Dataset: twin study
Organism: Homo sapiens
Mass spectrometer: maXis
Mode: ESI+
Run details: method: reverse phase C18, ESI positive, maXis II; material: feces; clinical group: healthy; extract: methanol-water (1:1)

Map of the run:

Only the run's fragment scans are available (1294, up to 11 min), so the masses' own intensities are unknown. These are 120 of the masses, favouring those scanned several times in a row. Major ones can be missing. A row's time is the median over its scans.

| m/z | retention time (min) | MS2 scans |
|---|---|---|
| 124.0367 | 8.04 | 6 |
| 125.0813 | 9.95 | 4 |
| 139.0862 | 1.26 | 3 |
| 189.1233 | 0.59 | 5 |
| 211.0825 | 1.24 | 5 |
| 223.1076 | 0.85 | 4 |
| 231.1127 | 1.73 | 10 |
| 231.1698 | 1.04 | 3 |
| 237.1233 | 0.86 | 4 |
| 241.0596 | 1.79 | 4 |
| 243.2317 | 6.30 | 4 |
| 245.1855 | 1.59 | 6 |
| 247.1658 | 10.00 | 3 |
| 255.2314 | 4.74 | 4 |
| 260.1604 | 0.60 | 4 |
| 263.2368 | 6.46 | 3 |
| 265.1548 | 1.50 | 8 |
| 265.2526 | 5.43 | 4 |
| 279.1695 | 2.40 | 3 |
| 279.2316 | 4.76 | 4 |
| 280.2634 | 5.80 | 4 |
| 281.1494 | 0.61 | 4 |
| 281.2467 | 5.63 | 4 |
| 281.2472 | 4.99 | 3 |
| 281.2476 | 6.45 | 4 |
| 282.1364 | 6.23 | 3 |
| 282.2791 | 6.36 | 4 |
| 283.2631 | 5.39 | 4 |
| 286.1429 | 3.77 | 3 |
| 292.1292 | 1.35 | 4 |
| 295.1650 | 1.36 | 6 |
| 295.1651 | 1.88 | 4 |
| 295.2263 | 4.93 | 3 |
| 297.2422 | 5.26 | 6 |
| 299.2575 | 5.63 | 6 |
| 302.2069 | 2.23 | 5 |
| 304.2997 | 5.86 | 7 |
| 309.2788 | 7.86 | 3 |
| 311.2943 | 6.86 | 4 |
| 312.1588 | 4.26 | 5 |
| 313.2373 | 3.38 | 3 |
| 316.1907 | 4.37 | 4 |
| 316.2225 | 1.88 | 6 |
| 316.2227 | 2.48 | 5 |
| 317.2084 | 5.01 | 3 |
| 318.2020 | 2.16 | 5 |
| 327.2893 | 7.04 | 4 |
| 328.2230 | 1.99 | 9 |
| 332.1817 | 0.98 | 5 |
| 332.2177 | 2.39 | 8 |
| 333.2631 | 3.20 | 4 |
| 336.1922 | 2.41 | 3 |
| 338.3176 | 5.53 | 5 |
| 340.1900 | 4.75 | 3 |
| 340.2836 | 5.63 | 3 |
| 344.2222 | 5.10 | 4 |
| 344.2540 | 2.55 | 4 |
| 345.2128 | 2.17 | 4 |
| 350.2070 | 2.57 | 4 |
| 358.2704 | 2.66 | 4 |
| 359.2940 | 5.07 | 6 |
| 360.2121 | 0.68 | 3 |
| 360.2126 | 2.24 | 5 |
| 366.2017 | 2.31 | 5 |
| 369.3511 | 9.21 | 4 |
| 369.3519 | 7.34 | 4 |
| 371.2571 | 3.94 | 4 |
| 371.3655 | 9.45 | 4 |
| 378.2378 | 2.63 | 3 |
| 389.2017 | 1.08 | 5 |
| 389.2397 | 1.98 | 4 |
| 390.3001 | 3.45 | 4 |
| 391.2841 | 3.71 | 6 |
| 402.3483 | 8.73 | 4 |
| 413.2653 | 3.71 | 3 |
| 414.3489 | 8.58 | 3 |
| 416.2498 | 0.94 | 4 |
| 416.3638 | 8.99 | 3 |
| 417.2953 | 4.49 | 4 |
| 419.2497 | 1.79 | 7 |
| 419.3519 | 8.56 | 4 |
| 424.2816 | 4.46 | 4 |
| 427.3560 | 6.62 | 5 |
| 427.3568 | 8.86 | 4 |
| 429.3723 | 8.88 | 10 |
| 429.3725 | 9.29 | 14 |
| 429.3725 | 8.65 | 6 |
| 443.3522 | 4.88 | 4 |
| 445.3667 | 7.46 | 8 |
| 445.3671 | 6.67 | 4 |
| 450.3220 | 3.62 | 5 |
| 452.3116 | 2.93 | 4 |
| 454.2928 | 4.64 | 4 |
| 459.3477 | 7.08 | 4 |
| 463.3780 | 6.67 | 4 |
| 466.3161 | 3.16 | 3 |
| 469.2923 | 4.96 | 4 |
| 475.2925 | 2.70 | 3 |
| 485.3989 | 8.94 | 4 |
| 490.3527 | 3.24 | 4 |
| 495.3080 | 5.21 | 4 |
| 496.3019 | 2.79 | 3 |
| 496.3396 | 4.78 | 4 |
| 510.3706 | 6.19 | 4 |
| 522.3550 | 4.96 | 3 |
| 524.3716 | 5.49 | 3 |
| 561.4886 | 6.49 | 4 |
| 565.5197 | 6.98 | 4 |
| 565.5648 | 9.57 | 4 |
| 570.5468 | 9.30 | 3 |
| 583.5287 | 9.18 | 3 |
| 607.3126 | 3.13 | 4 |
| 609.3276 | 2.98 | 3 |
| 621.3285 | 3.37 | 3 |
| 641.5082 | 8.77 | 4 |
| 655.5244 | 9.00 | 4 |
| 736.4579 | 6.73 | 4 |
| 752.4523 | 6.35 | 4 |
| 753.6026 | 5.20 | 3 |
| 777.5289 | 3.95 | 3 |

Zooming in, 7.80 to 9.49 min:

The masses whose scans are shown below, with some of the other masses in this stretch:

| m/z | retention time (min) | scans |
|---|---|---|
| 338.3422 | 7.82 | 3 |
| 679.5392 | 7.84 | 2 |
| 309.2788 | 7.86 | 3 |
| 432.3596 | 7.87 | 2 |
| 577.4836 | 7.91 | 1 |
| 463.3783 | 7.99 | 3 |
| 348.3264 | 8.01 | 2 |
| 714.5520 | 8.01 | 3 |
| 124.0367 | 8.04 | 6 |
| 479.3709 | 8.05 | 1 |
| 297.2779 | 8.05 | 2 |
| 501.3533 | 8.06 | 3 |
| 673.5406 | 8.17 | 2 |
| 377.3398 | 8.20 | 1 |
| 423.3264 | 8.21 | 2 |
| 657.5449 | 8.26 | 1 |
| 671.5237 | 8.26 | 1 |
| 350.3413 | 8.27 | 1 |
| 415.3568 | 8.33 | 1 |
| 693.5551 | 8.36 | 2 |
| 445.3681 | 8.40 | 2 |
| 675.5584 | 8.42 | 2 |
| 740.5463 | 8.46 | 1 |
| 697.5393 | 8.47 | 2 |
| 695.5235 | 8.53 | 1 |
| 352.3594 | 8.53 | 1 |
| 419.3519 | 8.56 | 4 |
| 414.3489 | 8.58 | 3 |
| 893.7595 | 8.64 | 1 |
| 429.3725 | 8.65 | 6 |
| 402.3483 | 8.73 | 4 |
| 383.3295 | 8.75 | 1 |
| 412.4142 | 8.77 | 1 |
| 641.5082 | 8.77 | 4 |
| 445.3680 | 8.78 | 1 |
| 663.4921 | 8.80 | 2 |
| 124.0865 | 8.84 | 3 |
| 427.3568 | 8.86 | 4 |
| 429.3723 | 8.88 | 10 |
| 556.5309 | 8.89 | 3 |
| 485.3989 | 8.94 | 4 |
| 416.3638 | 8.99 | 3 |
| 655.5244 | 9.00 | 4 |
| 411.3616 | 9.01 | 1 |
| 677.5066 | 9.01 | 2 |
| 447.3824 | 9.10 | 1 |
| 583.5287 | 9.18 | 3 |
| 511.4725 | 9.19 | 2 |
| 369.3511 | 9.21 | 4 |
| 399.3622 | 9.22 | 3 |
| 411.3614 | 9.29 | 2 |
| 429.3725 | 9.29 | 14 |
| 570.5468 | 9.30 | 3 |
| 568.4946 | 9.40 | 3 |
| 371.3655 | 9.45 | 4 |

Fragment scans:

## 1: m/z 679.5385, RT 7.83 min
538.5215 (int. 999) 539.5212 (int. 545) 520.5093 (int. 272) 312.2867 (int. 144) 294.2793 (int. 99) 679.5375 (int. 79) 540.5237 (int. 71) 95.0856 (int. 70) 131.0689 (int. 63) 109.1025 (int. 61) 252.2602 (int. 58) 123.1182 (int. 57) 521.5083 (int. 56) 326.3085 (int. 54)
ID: Likely formula C36H75N2O7P ([M+H]+, ion C36H76N2O7P+). Class: Organic phosphoric acids and derivatives.
Fragment ions:
  95.0856 = C7H11+
  131.0689 = C6H11O3+
  294.2793 = C19H36NO+
  679.5375 = C36H76N2O7P+ precursor

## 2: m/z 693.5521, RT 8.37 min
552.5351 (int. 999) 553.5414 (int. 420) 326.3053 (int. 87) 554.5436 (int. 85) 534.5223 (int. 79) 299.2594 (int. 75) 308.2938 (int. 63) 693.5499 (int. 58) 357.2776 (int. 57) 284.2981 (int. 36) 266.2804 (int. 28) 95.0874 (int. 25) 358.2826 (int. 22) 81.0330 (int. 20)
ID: Lipid PE-Cer 35:0;O3 (C37H77N2O7P, [M+H]+); chains and positions are not fixed.
Fragment ions:
  308.2938 = C20H38NO+
  326.3053 = C20H40NO2+
  357.2776 = C24H37O2+
  534.5223 = C35H68NO2+
  552.5351 = C35H70NO3+
  693.5499 = C37H78N2O7P+ precursor

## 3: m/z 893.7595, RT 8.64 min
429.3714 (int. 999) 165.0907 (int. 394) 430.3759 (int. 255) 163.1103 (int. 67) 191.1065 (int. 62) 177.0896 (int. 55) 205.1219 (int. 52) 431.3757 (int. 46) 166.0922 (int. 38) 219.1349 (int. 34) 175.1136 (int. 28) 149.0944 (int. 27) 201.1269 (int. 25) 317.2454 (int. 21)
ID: Composition C58H101O6+; not identified further.
Fragment ions:
  163.1103 = C11H15O+
  165.0907 = C10H13O2+
  177.0896 = C11H13O2+
  191.1065 = C12H15O2+
  205.1219 = C13H17O2+
  429.3714 = C29H49O2+

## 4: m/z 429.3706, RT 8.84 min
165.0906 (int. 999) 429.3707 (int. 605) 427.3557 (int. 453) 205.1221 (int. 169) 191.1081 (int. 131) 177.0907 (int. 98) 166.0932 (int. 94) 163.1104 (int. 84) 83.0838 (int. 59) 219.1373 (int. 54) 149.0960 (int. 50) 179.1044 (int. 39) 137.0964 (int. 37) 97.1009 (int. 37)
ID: Ion formula probably C29H49O2+.
Fragment ions:
  149.0960 = C10H13O+
  163.1104 = C11H15O+
  165.0906 = C10H13O2+
  177.0907 = C11H13O2+
  205.1221 = C13H17O2+
  219.1373 = C14H19O2+
  429.3707 = C29H49O2+ precursor

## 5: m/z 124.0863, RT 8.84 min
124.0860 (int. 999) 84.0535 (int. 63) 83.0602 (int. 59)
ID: Composition C6H10N3+; not identified further. This scan alone may not settle the call.

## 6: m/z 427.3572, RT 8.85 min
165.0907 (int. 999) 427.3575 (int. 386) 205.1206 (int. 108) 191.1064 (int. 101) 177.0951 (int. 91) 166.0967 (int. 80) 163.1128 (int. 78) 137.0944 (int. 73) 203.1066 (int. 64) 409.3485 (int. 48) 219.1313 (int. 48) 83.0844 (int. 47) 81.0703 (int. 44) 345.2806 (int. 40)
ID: Likely formula C29H46O2 ([M+H]+, ion C29H47O2+). This scan alone may not settle the call.
Fragment ions:
  81.0703 = C6H9+
  83.0844 = C6H11+
  165.0907 = C10H13O2+
  191.1064 = C12H15O2+
  203.1066 = C13H15O2+
  205.1206 = C13H17O2+
  427.3575 = C29H47O2+ precursor

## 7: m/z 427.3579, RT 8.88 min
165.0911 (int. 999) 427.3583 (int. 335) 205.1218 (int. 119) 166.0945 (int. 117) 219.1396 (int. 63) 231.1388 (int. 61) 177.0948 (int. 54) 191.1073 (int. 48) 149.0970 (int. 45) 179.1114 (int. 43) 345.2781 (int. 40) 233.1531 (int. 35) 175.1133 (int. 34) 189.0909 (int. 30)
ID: Likely formula C29H46O2 ([M+H]+, ion C29H47O2+). This scan alone may not settle the call.
Ranked candidates for C29H46O2 [M+H]+:
  35% CC(C)=CCCC(C)=CCCC(C)CCCC1(C)CCc2c(C)c(O)c(C)c(C)c2O1
  7% C=CC(C(C)CCC=C(C)CCCC(C)C)C1(C)CCc2c(C)c(O)c(C)c(C)c2O1
  5% Cc1c(C)c2c(c(C)c1O)CCC(C)(CCCC(C)CC=CC(C)C=CCC(C)C)O2
  53% not listed
Fragment ions:
  165.0911 = C10H13O2+
  205.1218 = C13H17O2+
  427.3583 = C29H47O2+ precursor

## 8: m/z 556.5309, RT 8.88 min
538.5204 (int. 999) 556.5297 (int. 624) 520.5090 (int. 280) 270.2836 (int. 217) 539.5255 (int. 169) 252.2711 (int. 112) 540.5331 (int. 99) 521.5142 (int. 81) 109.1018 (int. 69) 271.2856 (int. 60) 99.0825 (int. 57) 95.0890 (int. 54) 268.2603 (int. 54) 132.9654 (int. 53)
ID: Composition C34H70NO4+; not identified further.

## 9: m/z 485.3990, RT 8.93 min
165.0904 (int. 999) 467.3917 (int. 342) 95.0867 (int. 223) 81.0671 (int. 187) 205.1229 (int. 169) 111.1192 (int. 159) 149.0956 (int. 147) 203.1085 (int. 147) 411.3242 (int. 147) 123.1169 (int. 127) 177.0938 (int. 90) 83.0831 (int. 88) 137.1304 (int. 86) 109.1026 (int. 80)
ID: Ion formula probably C32H53O3+.
Fragment ions:
  123.1169 = C9H15+
  149.0956 = C10H13O+
  165.0904 = C10H13O2+
  411.3242 = C28H43O2+ (loss of C4H10O)

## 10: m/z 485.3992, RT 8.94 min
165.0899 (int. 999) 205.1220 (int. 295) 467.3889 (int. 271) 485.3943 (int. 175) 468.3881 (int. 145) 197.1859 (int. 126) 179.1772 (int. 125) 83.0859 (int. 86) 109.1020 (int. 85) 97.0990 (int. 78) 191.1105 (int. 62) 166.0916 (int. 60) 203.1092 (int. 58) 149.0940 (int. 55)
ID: Ion formula probably C32H53O3+.
Ranked candidates for C32H52O3 [M+H]+:
  15% C=CC(=O)Oc1c(C)c(C)c2c(c1C)CCC(C)(CCCC(C)CCCC(C)CCCC(C)C)O2
  85% not listed
Fragment ions:
  83.0859 = C6H11+
  165.0899 = C10H13O2+
  205.1220 = C13H17O2+
  485.3943 = C32H53O3+ precursor

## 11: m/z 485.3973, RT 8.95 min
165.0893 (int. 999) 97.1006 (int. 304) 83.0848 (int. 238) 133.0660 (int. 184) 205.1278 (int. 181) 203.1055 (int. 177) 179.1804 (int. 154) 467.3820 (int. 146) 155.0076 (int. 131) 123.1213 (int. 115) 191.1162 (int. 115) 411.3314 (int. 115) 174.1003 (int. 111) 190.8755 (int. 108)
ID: Ion formula probably C32H53O3+. This scan alone may not settle the call. Much of the strong signal is not assigned to this ion.

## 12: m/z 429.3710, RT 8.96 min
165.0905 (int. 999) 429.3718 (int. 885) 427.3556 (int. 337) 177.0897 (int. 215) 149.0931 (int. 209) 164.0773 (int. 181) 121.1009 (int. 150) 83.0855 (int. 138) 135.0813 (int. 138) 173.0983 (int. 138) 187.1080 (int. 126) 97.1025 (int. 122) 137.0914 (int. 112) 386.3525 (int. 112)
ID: Ion formula probably C29H49O2+.

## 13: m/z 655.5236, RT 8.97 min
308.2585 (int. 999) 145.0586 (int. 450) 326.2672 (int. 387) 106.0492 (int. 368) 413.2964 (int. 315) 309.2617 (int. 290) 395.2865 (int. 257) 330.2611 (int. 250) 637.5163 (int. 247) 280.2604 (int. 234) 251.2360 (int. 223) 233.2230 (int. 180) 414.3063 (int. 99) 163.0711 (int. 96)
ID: Likely formula C37H70N2O7 ([M+H]+, ion C37H71N2O7+). Class: Carboxylic acids and derivatives.
Ranked candidates for C37H70N2O7 [M+H]+:
  49% CC(C)CCCCCCCCCCCC(=O)OC(CCCCCCCCCCCC(C)C)CC(=O)NCC(=O)NC(CO)C(=O)O
  5% NAGlySer 15:0/17:0, CCCCCCCCCCCCCCC(=O)OC(CCCCCCCC)CCCCCCCC(=O)NCC(=O)NC(CO)C(=O)O
  46% not listed
Fragment ions:
  106.0492 = C3H8NO3+
  163.0711 = C5H11N2O4+
  251.2360 = C17H31O+
  308.2585 = C19H34NO2+
  326.2672 = C19H36NO3+

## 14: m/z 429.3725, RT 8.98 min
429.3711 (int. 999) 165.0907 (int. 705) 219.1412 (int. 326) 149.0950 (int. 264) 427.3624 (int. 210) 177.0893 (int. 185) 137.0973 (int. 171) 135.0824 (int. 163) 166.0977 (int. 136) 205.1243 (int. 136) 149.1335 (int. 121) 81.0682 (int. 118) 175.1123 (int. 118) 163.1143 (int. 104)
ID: Composition C29H49O2+; not identified further.

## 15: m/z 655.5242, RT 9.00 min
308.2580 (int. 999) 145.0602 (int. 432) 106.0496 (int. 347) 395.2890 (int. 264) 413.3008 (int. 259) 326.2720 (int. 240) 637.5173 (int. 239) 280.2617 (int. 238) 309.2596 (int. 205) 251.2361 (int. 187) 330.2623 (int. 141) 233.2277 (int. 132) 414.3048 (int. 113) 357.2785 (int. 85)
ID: Likely formula C37H70N2O7 ([M+H]+, ion C37H71N2O7+).
Fragment ions:
  106.0496 = C3H8NO3+
  145.0602 = C5H9N2O3+
  251.2361 = C17H31O+
  280.2617 = C18H34NO+
  308.2580 = C19H34NO2+
  330.2623 = C18H36NO4+
  357.2785 = C24H37O2+
  395.2890 = C22H39N2O4+
  413.3008 = C22H41N2O5+

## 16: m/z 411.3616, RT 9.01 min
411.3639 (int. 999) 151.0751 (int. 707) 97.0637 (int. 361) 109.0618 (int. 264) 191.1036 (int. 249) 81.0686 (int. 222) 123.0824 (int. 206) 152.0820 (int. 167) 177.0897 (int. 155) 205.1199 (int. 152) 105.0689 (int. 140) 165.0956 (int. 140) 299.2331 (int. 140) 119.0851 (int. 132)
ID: Fragments with one fitting formula: 151.0751 C9H11O2+, 119.0851 C9H11+, 105.0689 C8H9+. No confident formula. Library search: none.

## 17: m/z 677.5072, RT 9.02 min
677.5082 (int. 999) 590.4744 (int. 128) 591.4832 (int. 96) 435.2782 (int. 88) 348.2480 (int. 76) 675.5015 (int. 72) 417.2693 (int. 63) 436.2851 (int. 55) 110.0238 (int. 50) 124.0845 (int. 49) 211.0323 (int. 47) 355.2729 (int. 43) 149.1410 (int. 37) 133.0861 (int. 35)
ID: Elutes with scan 13, and the two masses fit one molecule, C37H70N2O7, as [M+H]+ there and [M+Na]+ here. So this ion is probably C37H70N2NaO7+.
Ranked candidates for C37H70N2O7 [M+Na]+:
  28% CC(C)CCCCCCCCCCCC(=O)OC(CCCCCCCCCCCC(C)C)CC(=O)NCC(=O)NC(CO)C(=O)O
  72% not listed
Fragment ions:
  110.0238 = C5H4NO2+
  211.0323 = C6H8N2NaO5+
  355.2729 = C23H35N2O+
  417.2693 = C22H38N2NaO4+

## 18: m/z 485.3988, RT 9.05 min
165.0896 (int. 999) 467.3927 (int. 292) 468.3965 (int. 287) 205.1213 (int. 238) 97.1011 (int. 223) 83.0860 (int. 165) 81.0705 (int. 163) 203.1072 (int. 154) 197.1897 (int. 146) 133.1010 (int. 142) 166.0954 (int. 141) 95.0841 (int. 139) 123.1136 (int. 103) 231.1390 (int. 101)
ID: Ion formula probably C32H53O3+.
Fragment ions:
  81.0705 = C6H9+
  83.0860 = C6H11+
  97.1011 = C7H13+
  133.1010 = C10H13+
  165.0896 = C10H13O2+
  197.1897 = C13H25O+
  205.1213 = C13H17O2+

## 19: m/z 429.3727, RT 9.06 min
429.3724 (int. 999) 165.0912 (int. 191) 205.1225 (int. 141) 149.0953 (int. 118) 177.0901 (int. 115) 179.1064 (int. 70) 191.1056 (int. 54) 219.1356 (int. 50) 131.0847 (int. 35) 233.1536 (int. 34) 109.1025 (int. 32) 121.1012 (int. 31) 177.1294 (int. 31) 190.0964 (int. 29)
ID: Composition C29H49O2+; not identified further. This scan alone may not settle the call.
Fragment ions:
  121.1012 = C9H13+
  131.0847 = C10H11+
  149.0953 = C10H13O+
  165.0912 = C10H13O2+
  177.0901 = C11H13O2+
  179.1064 = C11H15O2+
  191.1056 = C12H15O2+
  205.1225 = C13H17O2+
  233.1536 = C15H21O2+
  429.3724 = C29H49O2+ precursor

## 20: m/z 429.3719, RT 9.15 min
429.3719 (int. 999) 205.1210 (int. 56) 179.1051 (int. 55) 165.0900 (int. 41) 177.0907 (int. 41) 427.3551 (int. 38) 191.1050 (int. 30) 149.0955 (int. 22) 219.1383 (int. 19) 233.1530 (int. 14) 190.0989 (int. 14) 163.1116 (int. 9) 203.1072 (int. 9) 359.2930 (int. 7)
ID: Likely formula C29H48O2 ([M+H]+, ion C29H49O2+). Class: Prenol lipids.
Fragment ions:
  149.0955 = C10H13O+
  163.1116 = C11H15O+
  165.0900 = C10H13O2+
  177.0907 = C11H13O2+
  179.1051 = C11H15O2+
  190.0989 = C12H14O2+•
  191.1050 = C12H15O2+
  205.1210 = C13H17O2+
  233.1530 = C15H21O2+
  359.2930 = C24H39O2+ (loss of C5H10)
  429.3719 = C29H49O2+ precursor

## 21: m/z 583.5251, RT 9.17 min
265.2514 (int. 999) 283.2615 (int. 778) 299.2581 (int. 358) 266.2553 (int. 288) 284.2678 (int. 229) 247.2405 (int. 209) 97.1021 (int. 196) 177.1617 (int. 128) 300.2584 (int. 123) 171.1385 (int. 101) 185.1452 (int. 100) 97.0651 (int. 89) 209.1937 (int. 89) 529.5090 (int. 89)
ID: Fragments with one fitting formula: 97.0651 C6H9O+. No confident formula. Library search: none.

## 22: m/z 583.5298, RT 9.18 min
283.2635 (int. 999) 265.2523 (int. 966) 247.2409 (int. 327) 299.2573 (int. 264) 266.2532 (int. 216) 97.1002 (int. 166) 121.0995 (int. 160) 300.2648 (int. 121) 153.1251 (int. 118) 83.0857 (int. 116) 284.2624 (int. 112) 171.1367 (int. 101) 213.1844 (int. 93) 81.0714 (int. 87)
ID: Likely formula C36H70O5 ([M+H]+, ion C36H71O5+). Class: Fatty Acyls.
Ranked candidates for C36H70O5 [M+H]+:
  13% 12-(12-hydroxyoctadecanoyloxy)octadecanoic acid, CCCCCCC(O)CCCCCCCCCCC(=O)OC(CCCCCC)CCCCCCCCCCC(=O)O
  6% 12-(7-hydroxyoctadecanoyloxy)octadecanoic acid, CCCCCCCCCCCC(O)CCCCCC(=O)OC(CCCCCC)CCCCCCCCCCC(=O)O
  81% not listed
Fragment ions:
  83.0857 = C6H11+
  97.1002 = C7H13+
  171.1367 = C10H19O2+
  213.1844 = C13H25O2+
  247.2409 = C18H31+
  265.2523 = C18H33O+
  299.2573 = C18H35O3+

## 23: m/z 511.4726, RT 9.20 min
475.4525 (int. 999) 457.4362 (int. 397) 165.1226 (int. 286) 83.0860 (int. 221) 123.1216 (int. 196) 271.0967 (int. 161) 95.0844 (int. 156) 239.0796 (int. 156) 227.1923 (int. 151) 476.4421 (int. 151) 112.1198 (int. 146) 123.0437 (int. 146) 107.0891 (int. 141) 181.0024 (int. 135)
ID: Ion formula probably C32H63O4+. This scan alone may not settle the call.

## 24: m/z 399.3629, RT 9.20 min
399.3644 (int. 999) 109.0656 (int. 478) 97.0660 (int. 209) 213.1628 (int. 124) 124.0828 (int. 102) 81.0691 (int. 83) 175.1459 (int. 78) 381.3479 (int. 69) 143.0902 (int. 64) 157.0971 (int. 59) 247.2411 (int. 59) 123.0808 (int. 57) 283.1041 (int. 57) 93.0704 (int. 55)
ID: Fragments with one fitting formula: 157.0971 C7H13N2O2+, 81.0691 C6H9+. No confident formula. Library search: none.

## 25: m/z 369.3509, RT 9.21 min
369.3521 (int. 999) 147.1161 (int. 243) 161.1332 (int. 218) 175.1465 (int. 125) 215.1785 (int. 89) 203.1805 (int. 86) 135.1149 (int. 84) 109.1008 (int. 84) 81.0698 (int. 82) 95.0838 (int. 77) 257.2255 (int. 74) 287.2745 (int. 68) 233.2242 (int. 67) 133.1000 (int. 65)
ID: Composition C27H45+; not identified further.

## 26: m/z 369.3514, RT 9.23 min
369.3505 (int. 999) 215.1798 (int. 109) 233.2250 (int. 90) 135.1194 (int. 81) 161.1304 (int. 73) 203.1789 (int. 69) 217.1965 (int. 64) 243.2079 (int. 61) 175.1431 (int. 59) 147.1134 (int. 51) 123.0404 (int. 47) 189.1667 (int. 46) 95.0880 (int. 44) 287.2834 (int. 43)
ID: Composition C27H45+; not identified further.

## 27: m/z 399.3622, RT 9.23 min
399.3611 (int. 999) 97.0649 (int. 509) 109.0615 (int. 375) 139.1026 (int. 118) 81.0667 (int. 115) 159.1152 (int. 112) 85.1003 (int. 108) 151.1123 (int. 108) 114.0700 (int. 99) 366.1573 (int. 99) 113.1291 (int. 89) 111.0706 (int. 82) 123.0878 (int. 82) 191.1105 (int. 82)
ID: Likely formula C28H46O ([M+H]+, ion C28H47O+).

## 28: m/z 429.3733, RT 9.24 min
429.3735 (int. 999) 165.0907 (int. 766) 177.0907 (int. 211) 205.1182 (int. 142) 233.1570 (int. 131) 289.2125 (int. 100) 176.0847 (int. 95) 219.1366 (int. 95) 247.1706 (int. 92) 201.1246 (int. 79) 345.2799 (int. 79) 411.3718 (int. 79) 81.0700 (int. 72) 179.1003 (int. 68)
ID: Ion formula probably C29H49O2+.
Fragment ions:
  81.0700 = C6H9+
  165.0907 = C10H13O2+
  177.0907 = C11H13O2+
  219.1366 = C14H19O2+
  429.3735 = C29H49O2+ precursor

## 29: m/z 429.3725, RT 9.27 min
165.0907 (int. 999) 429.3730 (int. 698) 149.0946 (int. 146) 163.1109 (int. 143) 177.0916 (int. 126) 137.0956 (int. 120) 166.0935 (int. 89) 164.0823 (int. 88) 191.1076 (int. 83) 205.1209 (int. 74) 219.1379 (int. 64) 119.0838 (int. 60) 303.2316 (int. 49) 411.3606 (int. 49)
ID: Likely formula C29H48O2 ([M+H]+, ion C29H49O2+). Class: Prenol lipids.
Fragment ions:
  137.0956 = C9H13O+
  149.0946 = C10H13O+
  163.1109 = C11H15O+
  165.0907 = C10H13O2+
  205.1209 = C13H17O2+
  219.1379 = C14H19O2+
  303.2316 = C20H31O2+
  411.3606 = C29H47O+ (loss of H2O)
  429.3730 = C29H49O2+ precursor

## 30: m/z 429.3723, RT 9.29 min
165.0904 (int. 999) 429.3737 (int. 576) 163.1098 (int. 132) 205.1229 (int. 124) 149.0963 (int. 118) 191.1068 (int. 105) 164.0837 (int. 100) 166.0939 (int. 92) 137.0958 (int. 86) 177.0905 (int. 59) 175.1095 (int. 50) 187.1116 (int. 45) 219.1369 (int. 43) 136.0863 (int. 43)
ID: Fragments with one fitting formula: 137.0958 C9H13O+. Candidate ion formulas, none certain: C29H49O2+ 0.24. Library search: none.

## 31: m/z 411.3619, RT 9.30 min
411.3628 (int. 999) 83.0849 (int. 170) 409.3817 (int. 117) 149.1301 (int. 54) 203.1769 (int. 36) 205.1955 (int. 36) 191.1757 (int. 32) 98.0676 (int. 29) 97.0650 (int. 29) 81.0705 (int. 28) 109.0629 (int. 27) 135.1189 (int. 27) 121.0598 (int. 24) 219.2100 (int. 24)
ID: Ion formula probably C29H47O+.

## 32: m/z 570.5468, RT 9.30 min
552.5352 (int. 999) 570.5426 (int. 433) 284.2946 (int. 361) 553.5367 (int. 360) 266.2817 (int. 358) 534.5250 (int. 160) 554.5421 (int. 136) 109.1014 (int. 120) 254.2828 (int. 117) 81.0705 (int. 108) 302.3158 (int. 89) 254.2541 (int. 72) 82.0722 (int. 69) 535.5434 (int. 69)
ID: Likely formula C35H71NO4 ([M+H]+, ion C35H72NO4+). Class: Sphingolipids. This scan alone may not settle the call.
Fragment ions:
  81.0705 = C6H9+
  109.1014 = C8H13+
  254.2828 = C17H36N+
  284.2946 = C18H38NO+
  552.5352 = C35H70NO3+ (loss of H2O)
  570.5426 = C35H72NO4+ precursor

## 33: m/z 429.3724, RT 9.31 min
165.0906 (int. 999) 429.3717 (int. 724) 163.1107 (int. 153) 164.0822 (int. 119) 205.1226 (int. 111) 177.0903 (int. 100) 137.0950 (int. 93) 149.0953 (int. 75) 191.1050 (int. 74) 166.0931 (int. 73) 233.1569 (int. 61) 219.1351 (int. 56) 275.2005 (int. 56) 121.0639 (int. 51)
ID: Likely formula C29H48O2 ([M+H]+, ion C29H49O2+). Class: Prenol lipids.
Fragment ions:
  121.0639 = C8H9O+
  137.0950 = C9H13O+
  149.0953 = C10H13O+
  163.1107 = C11H15O+
  164.0822 = C10H12O2+•
  165.0906 = C10H13O2+
  177.0903 = C11H13O2+
  191.1050 = C12H15O2+
  275.2005 = C18H27O2+
  429.3717 = C29H49O2+ precursor

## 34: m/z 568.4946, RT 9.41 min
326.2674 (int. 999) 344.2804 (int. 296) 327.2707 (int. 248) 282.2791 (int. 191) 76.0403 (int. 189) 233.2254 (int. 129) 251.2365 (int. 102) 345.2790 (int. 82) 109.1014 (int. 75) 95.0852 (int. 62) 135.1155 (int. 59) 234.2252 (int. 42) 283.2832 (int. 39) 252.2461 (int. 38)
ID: [M+H]+ of C34H65NO5; a weak lead is CC(C)CCCCCCCCCCCC(=O)OC(CCCCCCCCCCCC(C)C)CC(=O)NCC(=O)O or something close to it. Class: Carboxylic acids and derivatives.
Fragment ions:
  95.0852 = C7H11+
  109.1014 = C8H13+
  135.1155 = C10H15+
  233.2254 = C17H29+
  251.2365 = C17H31O+
  282.2791 = C18H36NO+
  326.2674 = C19H36NO3+

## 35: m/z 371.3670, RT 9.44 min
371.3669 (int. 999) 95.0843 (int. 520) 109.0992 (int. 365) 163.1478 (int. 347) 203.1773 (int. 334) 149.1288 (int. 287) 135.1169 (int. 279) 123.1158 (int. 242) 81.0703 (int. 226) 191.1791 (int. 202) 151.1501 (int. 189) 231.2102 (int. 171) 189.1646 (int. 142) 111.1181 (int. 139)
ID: Ion formula probably C27H47+.

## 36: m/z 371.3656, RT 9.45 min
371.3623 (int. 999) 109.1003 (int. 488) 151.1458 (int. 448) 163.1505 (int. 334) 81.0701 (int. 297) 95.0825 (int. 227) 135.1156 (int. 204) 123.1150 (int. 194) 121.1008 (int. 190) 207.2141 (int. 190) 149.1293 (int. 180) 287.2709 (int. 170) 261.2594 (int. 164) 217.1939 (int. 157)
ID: Fragments with one fitting formula: 121.1008 C9H13+, 109.1003 C8H13+, 81.0701 C6H9+. No confident formula. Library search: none.

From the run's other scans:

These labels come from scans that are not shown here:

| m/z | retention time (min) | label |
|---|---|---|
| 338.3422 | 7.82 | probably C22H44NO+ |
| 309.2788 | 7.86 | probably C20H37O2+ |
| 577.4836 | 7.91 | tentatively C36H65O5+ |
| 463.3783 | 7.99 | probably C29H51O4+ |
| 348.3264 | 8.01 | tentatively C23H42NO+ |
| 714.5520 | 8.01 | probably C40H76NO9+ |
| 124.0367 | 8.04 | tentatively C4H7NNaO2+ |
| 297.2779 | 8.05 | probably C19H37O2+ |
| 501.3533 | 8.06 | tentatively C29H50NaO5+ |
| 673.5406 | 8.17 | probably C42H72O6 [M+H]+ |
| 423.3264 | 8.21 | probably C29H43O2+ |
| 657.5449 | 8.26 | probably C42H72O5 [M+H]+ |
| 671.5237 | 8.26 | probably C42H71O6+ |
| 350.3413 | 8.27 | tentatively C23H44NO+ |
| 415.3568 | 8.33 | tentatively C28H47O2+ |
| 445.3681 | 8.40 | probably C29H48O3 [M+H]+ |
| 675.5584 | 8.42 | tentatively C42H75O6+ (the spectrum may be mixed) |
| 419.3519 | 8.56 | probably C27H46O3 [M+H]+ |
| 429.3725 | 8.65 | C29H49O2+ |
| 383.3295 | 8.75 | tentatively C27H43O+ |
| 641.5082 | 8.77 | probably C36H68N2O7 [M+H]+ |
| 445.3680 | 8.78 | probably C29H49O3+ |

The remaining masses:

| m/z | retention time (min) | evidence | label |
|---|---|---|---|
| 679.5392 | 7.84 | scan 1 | probably C36H75N2O7P [M+H]+ |
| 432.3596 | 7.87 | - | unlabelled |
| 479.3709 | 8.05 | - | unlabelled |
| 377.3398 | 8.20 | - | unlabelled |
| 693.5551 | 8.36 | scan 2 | PE-Cer 35:0;O3, C37H77N2O7P [M+H]+ |
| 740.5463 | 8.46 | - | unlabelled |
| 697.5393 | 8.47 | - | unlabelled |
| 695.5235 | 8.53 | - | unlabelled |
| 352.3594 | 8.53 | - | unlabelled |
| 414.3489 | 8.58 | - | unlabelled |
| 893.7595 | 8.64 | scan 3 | C58H101O6+ |
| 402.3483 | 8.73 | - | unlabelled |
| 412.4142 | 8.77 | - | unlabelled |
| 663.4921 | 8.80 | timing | probably [M+Na]+ of the molecule that gives 641.5082 (C36H68N2O7) |
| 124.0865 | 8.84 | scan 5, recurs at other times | probably C6H10N3+ (perhaps background, or a peak's tail) |
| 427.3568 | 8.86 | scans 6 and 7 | probably C29H46O2 [M+H]+ |
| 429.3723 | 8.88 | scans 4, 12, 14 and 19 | tentatively C29H49O2+ |
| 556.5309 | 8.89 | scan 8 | probably C34H70NO4+ |
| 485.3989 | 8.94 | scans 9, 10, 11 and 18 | tentatively C32H53O3+ |
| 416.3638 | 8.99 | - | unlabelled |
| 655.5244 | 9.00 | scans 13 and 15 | probably C37H70N2O7 [M+H]+ |
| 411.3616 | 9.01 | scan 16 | unlabelled |
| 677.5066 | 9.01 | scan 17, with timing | probably [M+Na]+ of the molecule that gives 655.5244 (C37H70N2O7) |
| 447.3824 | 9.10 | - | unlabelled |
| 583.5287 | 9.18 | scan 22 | probably C36H70O5 [M+H]+ |
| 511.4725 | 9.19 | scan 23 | tentatively C32H63O4+ |
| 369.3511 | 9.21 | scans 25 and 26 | probably C27H45+ |
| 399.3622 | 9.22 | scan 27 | probably C28H46O [M+H]+ |
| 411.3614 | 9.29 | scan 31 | tentatively C29H47O+ |
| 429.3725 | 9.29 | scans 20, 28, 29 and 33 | probably C29H48O2 [M+H]+ |
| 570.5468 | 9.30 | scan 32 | probably C35H71NO4 [M+H]+ |
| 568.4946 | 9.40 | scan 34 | tentatively CC(C)CCCCCCCCCCCC(=O)OC(CCCCCCCCCCCC(C)C)CC(=O)NCC(=O)O or an isomer, C34H65NO5 [M+H]+ |
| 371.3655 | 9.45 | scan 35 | tentatively C27H47+ |

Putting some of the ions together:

- At 8.77 min, 2 masses probably come from one molecule, C36H68N2O7: 641.5082 [M+H]+ and 663.4921 [M+Na]+.
- At 9.00 min, 2 masses probably come from one molecule, C37H70N2O7: 655.5244 [M+H]+ and 677.5066 [M+Na]+.